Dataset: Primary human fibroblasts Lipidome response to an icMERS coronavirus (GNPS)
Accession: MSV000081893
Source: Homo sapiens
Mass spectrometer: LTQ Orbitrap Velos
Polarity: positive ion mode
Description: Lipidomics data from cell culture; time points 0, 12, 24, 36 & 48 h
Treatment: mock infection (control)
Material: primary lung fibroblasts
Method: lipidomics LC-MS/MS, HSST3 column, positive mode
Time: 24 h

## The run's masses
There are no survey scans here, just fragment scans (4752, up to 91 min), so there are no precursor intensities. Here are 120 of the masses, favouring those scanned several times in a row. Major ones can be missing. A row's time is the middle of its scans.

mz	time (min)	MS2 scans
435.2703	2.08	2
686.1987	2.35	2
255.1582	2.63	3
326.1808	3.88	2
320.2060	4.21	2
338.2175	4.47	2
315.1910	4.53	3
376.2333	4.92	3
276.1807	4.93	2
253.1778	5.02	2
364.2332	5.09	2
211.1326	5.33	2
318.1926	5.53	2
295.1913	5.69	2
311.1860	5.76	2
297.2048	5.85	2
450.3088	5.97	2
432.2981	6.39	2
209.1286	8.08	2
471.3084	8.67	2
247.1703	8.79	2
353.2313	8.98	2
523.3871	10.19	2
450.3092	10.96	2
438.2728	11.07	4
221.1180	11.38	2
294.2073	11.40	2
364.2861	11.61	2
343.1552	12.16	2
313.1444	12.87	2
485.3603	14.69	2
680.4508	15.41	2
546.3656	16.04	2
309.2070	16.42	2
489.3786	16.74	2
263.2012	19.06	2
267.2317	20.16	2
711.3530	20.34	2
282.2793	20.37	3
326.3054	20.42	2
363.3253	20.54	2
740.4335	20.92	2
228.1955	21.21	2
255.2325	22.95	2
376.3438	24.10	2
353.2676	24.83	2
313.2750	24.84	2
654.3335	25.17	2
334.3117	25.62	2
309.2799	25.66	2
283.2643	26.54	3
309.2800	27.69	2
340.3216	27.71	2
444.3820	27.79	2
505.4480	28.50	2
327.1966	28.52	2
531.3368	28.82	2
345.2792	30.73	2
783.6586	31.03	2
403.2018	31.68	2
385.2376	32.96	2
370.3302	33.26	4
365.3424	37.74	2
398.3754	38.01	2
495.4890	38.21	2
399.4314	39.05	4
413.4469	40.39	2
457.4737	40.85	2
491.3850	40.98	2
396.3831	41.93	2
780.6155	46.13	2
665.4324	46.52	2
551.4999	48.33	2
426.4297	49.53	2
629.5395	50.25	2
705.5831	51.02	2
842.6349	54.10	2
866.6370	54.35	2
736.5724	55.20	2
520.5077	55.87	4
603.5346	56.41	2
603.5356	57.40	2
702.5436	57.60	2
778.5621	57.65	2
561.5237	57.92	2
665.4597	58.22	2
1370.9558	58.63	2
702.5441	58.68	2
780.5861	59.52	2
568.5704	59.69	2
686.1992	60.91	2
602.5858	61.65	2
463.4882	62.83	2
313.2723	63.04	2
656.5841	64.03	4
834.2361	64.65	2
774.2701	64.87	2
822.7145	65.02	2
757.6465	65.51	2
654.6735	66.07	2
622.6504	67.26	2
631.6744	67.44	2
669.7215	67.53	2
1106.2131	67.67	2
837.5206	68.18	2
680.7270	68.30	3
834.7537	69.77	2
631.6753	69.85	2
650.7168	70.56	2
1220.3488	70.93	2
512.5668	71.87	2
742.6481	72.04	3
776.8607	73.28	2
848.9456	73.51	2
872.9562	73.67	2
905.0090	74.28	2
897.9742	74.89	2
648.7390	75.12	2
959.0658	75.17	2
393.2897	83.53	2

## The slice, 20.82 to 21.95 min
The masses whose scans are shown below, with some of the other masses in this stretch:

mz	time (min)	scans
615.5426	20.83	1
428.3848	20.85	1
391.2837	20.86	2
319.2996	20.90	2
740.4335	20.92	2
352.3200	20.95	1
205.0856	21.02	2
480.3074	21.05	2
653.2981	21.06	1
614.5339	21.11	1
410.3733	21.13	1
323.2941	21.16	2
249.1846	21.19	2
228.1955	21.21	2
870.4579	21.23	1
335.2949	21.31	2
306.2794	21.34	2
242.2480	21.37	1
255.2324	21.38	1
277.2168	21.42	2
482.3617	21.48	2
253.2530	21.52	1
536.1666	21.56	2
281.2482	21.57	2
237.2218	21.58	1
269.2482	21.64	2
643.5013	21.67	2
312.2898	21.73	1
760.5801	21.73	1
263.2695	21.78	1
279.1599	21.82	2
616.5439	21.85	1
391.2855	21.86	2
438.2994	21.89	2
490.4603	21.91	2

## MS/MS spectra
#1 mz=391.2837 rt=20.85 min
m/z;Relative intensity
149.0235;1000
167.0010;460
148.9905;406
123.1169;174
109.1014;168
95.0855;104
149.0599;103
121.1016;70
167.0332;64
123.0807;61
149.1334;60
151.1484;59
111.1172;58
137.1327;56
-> Tentative composition C24H39O4+. Likely class: Benzene and substituted derivatives.
Peaks: 95.0855: C7H11+; 109.1014: C8H13+; 111.1172: C8H15+; 121.1016: C9H13+; 123.0807: C8H11O+; 123.1169: C9H15+; 137.1327: C10H17+; 149.0235: C8H5O3+; 149.0599: C9H9O2+; 149.1334: C11H17+; 151.1484: C11H19+; 167.0332: C8H7O4+

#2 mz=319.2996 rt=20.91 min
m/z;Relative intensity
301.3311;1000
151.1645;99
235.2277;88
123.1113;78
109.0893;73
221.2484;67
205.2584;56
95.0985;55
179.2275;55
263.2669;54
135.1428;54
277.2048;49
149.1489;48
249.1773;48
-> Composition C22H39O+; not identified further. A better scan would help confirm this. Much of the strong signal is not assigned to this ion.

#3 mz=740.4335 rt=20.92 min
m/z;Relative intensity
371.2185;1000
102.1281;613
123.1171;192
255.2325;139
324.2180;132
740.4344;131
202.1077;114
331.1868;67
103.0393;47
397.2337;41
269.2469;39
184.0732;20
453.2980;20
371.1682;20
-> Small ions: 123.1171 C9H15+, 102.1281 C6H16N+. No confident formula. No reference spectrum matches.

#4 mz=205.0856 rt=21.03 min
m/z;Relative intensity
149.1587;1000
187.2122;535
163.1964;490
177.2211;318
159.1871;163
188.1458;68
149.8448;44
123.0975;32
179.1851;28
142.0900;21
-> Composition C12H13O3+; not identified further. A better scan would help confirm this. Much of the strong signal is not assigned to this ion.

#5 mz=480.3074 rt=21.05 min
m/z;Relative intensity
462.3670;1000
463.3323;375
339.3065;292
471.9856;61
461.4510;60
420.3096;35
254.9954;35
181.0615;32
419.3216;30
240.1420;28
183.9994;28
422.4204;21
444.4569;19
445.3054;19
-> Composition C23H47NO7P+; not identified further. A better scan would help confirm this. Much of the strong signal is not assigned to this ion.

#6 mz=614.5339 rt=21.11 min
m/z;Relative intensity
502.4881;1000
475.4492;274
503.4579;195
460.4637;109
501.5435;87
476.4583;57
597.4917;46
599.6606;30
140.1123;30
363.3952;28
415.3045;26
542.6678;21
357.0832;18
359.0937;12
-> Likely inorganic or metal-containing ion. A better scan would help confirm this.

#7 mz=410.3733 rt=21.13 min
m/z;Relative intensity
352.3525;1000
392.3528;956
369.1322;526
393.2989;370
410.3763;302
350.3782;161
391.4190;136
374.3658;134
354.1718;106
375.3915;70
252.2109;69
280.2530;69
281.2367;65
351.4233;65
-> Tentative composition C24H48N3O2+. A better scan would help confirm this. Much of the strong signal is not assigned to this ion.

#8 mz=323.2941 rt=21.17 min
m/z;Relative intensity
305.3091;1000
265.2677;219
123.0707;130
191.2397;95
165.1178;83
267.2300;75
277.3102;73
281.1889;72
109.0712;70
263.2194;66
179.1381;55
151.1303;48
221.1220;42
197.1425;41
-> Tentative composition C21H39O2+. A better scan would help confirm this. Much of the strong signal is not assigned to this ion.

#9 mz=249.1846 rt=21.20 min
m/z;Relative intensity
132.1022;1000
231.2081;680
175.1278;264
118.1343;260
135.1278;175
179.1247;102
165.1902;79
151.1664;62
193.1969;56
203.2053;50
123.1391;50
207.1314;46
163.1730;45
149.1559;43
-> Composition C16H25O2+; not identified further. A better scan would help confirm this. Much of the strong signal is not assigned to this ion.

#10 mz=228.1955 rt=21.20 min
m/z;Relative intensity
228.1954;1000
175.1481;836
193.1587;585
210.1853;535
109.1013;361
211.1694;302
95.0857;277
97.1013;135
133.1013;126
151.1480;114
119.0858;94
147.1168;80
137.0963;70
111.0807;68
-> Composition C13H26NO2+; not identified further. Likely class: Fatty Acyls. A better scan would help confirm this.
Peaks: 95.0857: C7H11+; 97.1013: C7H13+; 109.1013: C8H13+; 111.0807: C7H11O+; 119.0858: C9H11+; 133.1013: C10H13+; 147.1168: C11H15+; 151.1480: C11H19+ (C2H7NO2 lost); 175.1481: C13H19+ (2 H2O + NH3 lost); 193.1587: C13H21O+ (H2O + NH3 lost); 210.1853: C13H24NO+ (H2O lost); 211.1694: C13H23O2+ (NH3 lost); 228.1954: precursor

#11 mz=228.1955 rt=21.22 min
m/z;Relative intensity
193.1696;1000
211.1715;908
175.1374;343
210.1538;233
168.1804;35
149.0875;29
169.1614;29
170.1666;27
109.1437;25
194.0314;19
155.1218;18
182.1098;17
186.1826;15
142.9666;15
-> Composition C13H26NO2+; not identified further. A better scan would help confirm this. Much of the strong signal is not assigned to this ion.

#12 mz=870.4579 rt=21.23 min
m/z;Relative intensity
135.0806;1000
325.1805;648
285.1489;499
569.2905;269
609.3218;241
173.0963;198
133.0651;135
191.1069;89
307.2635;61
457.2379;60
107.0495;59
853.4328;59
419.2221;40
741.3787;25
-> C54H64NO9+; most likely C54H60O9 as [M+NH4]+. No structure assigned. Likely class: Benzene and substituted derivatives.
Chance of each structure for C54H60O9 [M+NH4]+: CC1(C)c2ccc(cc2)OCC(O)COc2ccc(cc2)C(C)(C)c2ccc(cc2)OCC(O)COc2ccc(cc2)C(C)(C)c2ccc(cc2)OCC(O)COc2ccc1cc2 (0.16); CC(C)(c1ccc(O)cc1)c1ccc(OCC(O)COc2ccc(C(C)(C)c3ccc(OCC(O)COc4ccc(C(C)(C)c5ccc(OCC6CO6)cc5)cc4)cc3)cc2)cc1 (in silico) (0.06); C=C(C)c1ccccc1OCC(O)COc1ccc(C(C)(C)c2ccc(OCC(O)COc3ccc(C(C)(C)c4ccc(OCC(O)COc5ccccc5)cc4)cc3)cc2)cc1 (in silico) (0.03); other (0.75)
Peaks: 107.0495: C7H7O+; 133.0651: C9H9O+; 135.0806: C9H11O+; 173.0963: C12H13O+; 191.1069: C12H15O2+; 285.1489: C18H21O3+; 307.2635: C20H35O2+; 325.1805: C21H25O3+; 419.2221: C27H31O4+; 457.2379: C30H33O4+; 569.2905: C36H41O6+; 609.3218: C39H45O6+; 853.4328: C54H61O9+ (NH3 lost)

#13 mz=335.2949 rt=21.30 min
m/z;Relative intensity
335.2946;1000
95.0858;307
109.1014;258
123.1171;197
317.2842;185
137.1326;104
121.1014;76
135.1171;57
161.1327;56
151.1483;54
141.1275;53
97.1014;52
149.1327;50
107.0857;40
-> C22H39O2+; most likely C22H38O2 as [M+H]+. No structure assigned. Likely class: Fatty Acyls.
Peaks: 95.0858: C7H11+; 97.1014: C7H13+; 107.0857: C8H11+; 109.1014: C8H13+; 121.1014: C9H13+; 123.1171: C9H15+; 135.1171: C10H15+; 137.1326: C10H17+; 141.1275: C9H17O+; 149.1327: C11H17+; 151.1483: C11H19+; 161.1327: C12H17+; 317.2842: C22H37O+ (H2O lost); 335.2946: precursor

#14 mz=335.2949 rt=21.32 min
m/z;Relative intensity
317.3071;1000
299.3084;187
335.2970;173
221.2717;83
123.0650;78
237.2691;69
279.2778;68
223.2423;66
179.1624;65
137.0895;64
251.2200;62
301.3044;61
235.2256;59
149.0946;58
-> Composition C22H39O2+; not identified further. A better scan would help confirm this. Much of the strong signal is not assigned to this ion.

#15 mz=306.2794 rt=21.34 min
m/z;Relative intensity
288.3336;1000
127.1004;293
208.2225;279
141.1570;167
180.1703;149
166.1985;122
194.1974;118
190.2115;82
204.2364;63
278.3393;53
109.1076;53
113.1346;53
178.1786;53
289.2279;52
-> Composition C20H36NO+; not identified further. A better scan would help confirm this. Much of the strong signal is not assigned to this ion.

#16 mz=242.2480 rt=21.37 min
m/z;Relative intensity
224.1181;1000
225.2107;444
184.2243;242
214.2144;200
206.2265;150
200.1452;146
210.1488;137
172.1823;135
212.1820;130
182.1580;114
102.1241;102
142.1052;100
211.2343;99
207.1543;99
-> Neutral losses: 2 H2O to 206.2265. Small ions: 172.1823 C9H22N3+. No confident formula. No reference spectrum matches.

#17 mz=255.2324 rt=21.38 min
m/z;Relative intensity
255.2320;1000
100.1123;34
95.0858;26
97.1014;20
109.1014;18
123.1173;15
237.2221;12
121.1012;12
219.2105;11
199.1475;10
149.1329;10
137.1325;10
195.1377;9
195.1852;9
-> Composition C16H31O2+; not identified further.
Peaks: 95.0858: C7H11+; 97.1014: C7H13+; 109.1014: C8H13+; 121.1012: C9H13+; 123.1173: C9H15+; 137.1325: C10H17+; 219.2105: C16H27+ (2 H2O lost); 237.2221: C16H29O+ (H2O lost); 255.2320: precursor

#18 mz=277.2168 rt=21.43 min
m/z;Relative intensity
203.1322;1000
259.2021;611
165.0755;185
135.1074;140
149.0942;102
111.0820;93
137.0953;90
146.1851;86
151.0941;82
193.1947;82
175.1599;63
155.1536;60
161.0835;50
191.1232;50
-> Composition C18H29O2+; not identified further. A better scan would help confirm this. Much of the strong signal is not assigned to this ion.

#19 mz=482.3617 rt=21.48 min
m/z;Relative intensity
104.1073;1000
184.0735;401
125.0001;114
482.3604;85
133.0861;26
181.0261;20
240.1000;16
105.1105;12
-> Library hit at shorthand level: LPC O-16:0 | C24H52NO6P | [M+H]+. The isomer PC O-16:0 fits about as well. (ether lysophosphatidylcholine).
Peaks: 104.1073: C5H14NO+; 125.0001: C2H6O4P+; 181.0261: C5H10O5P+; 184.0735: C5H15NO4P+; 240.1000: C8H19NO5P+; 482.3604: precursor

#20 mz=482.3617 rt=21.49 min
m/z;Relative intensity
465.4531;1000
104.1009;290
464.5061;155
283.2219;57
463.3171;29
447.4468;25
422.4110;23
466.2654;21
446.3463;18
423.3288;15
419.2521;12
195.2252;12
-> Composition C24H53NO6P+; not identified further. A better scan would help confirm this. Much of the strong signal is not assigned to this ion.

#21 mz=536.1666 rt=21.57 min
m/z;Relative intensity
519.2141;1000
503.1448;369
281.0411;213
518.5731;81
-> Likely siloxane background ion. A better scan would help confirm this.

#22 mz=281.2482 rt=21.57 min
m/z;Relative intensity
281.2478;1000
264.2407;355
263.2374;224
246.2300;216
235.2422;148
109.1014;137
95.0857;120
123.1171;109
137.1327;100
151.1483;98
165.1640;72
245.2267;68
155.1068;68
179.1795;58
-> Composition C18H33O2+; not identified further.
Peaks: 95.0857: C7H11+; 109.1014: C8H13+; 123.1171: C9H15+; 137.1327: C10H17+; 151.1483: C11H19+; 155.1068: C9H15O2+; 165.1640: C12H21+; 179.1795: C13H23+; 235.2422: C17H31+ (CH2O2 lost); 245.2267: C18H29+ (2 H2O lost); 263.2374: C18H31O+ (H2O lost); 281.2478: precursor

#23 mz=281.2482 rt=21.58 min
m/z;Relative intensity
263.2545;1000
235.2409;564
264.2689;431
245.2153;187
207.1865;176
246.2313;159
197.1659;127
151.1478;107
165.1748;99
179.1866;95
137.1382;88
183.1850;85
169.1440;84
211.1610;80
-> Composition C18H33O2+; not identified further. A better scan would help confirm this. Much of the strong signal is not assigned to this ion.

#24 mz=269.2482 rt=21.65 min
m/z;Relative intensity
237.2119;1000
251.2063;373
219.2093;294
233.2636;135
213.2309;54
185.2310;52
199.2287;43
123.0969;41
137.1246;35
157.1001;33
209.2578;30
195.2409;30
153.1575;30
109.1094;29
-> Composition C17H33O2+; not identified further. A better scan would help confirm this. Much of the strong signal is not assigned to this ion.

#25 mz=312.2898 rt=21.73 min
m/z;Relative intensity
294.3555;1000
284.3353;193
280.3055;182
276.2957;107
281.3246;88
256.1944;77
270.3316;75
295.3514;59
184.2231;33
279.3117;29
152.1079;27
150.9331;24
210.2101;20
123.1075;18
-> Tentative composition C19H38NO2+.

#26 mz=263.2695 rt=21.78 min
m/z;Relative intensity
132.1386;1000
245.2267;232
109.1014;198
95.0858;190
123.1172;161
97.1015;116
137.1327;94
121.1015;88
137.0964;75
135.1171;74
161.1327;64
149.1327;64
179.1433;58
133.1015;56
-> Tentative composition C14H35N2O2+. The call may need more than this one scan.
Peaks: 95.0858: C7H11+; 97.1015: C7H13+; 109.1014: C8H13+; 121.1015: C9H13+; 123.1172: C9H15+; 132.1386: C7H18NO+; 135.1171: C10H15+; 137.1327: C10H17+

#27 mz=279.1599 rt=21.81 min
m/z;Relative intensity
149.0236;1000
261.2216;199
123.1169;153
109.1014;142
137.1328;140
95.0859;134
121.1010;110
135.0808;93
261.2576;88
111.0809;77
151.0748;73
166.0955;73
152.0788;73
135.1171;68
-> C16H23O4+; most likely C16H22O4 as [M+H]+. No structure assigned. Likely class: Benzene and substituted derivatives.
Chance of each structure for C16H22O4 [M+H]+: Dibutyl phthalate, CCCCOC(=O)c1ccccc1C(=O)OCCCC (0.20); Diisobutyl phthalate, CC(C)COC(=O)c1ccccc1C(=O)OCC(C)C (0.11); MEHP, CCCCC(CC)COC(=O)c1ccccc1C(=O)O (0.06); Octyl hydrogen phthalate, CCCCCCCCOC(=O)c1ccccc1C(=O)O (0.04); other (0.59)
Peaks: 95.0859: C7H11+; 109.1014: C8H13+; 111.0809: C7H11O+; 121.1010: C9H13+; 123.1169: C9H15+; 135.0808: C9H11O+; 135.1171: C10H15+; 137.1328: C10H17+; 149.0236: C8H5O3+; 151.0748: C9H11O2+

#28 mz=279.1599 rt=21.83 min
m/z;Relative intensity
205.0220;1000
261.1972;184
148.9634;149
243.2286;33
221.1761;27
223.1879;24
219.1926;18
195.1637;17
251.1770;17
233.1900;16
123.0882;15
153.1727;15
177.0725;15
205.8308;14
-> Composition C16H23O4+; not identified further. A better scan would help confirm this. Much of the strong signal is not assigned to this ion.

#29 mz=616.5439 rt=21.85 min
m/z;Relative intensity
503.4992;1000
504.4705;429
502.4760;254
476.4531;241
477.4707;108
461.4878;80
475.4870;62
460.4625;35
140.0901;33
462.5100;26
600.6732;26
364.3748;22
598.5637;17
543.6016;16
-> Likely inorganic or metal-containing ion. A better scan would help confirm this.

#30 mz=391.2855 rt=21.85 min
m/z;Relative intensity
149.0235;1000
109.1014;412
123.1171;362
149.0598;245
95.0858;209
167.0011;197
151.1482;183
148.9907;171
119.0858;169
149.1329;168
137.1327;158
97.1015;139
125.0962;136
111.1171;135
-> Tentative composition C24H39O4+. A better scan would help confirm this.
Peaks: 95.0858: C7H11+; 97.1015: C7H13+; 109.1014: C8H13+; 111.1171: C8H15+; 119.0858: C9H11+; 123.1171: C9H15+; 125.0962: C8H13O+; 137.1327: C10H17+; 149.0235: C8H5O3+; 149.0598: C9H9O2+; 149.1329: C11H17+; 151.1482: C11H19+

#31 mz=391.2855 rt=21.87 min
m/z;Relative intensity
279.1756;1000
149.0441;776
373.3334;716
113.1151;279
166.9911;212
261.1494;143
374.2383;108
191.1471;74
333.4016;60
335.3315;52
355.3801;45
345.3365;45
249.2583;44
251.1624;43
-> Tentative composition C22H40NaO4+. A better scan would help confirm this. Much of the strong signal is not assigned to this ion.

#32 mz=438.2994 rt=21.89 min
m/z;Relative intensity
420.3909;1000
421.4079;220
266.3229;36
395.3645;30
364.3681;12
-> Composition C21H45NO6P+; not identified further. A better scan would help confirm this. Much of the strong signal is not assigned to this ion.

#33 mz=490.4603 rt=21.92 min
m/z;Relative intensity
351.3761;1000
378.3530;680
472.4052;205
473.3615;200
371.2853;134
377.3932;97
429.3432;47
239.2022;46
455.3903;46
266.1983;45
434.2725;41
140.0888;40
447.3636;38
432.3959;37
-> Composition C28H56N7+; not identified further. A better scan would help confirm this.

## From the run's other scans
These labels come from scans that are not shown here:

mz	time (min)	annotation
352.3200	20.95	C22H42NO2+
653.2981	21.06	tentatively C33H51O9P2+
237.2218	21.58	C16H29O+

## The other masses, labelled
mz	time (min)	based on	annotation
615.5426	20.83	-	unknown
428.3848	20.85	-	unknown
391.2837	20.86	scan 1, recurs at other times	tentatively C24H39O4+ (perhaps background, or a peak's tail)
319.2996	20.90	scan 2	probably C22H39O+ (the spectrum may be mixed)
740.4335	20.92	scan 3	unknown
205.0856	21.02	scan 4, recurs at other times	probably C12H13O3+ (the spectrum may be mixed) (perhaps background, or a peak's tail)
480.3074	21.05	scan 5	probably C23H47NO7P+ (the spectrum may be mixed)
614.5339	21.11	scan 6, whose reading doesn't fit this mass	unknown
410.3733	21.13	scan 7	tentatively C24H48N3O2+ (the spectrum may be mixed)
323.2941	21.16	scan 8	tentatively C21H39O2+ (the spectrum may be mixed)
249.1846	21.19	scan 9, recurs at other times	probably C16H25O2+ (the spectrum may be mixed) (perhaps background, or a peak's tail)
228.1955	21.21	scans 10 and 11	probably C13H26NO2+
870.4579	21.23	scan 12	probably C54H60O9 [M+NH4]+
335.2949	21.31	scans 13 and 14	probably C22H38O2 [M+H]+
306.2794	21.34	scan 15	probably C20H36NO+ (the spectrum may be mixed)
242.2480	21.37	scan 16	unknown
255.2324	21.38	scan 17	C16H31O2+
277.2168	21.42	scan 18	probably C18H29O2+ (the spectrum may be mixed)
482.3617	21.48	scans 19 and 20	putatively LPC O-16:0 or an isomer, C24H52NO6P [M+H]+
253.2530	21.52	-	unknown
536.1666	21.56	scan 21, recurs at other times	probably a siloxane background ion (perhaps background, or a peak's tail)
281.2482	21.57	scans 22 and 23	C18H33O2+
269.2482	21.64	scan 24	probably C17H33O2+ (the spectrum may be mixed)
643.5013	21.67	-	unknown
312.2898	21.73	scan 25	tentatively C19H38NO2+
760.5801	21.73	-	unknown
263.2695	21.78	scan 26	tentatively C14H35N2O2+
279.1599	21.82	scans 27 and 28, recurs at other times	probably C16H22O4 [M+H]+ (perhaps background, or a peak's tail)
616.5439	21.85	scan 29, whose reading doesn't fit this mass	unknown
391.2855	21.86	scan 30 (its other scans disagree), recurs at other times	tentatively C24H39O4+ (perhaps background, or a peak's tail)
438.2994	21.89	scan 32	probably C21H45NO6P+ (the spectrum may be mixed)
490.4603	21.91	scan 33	probably C28H56N7+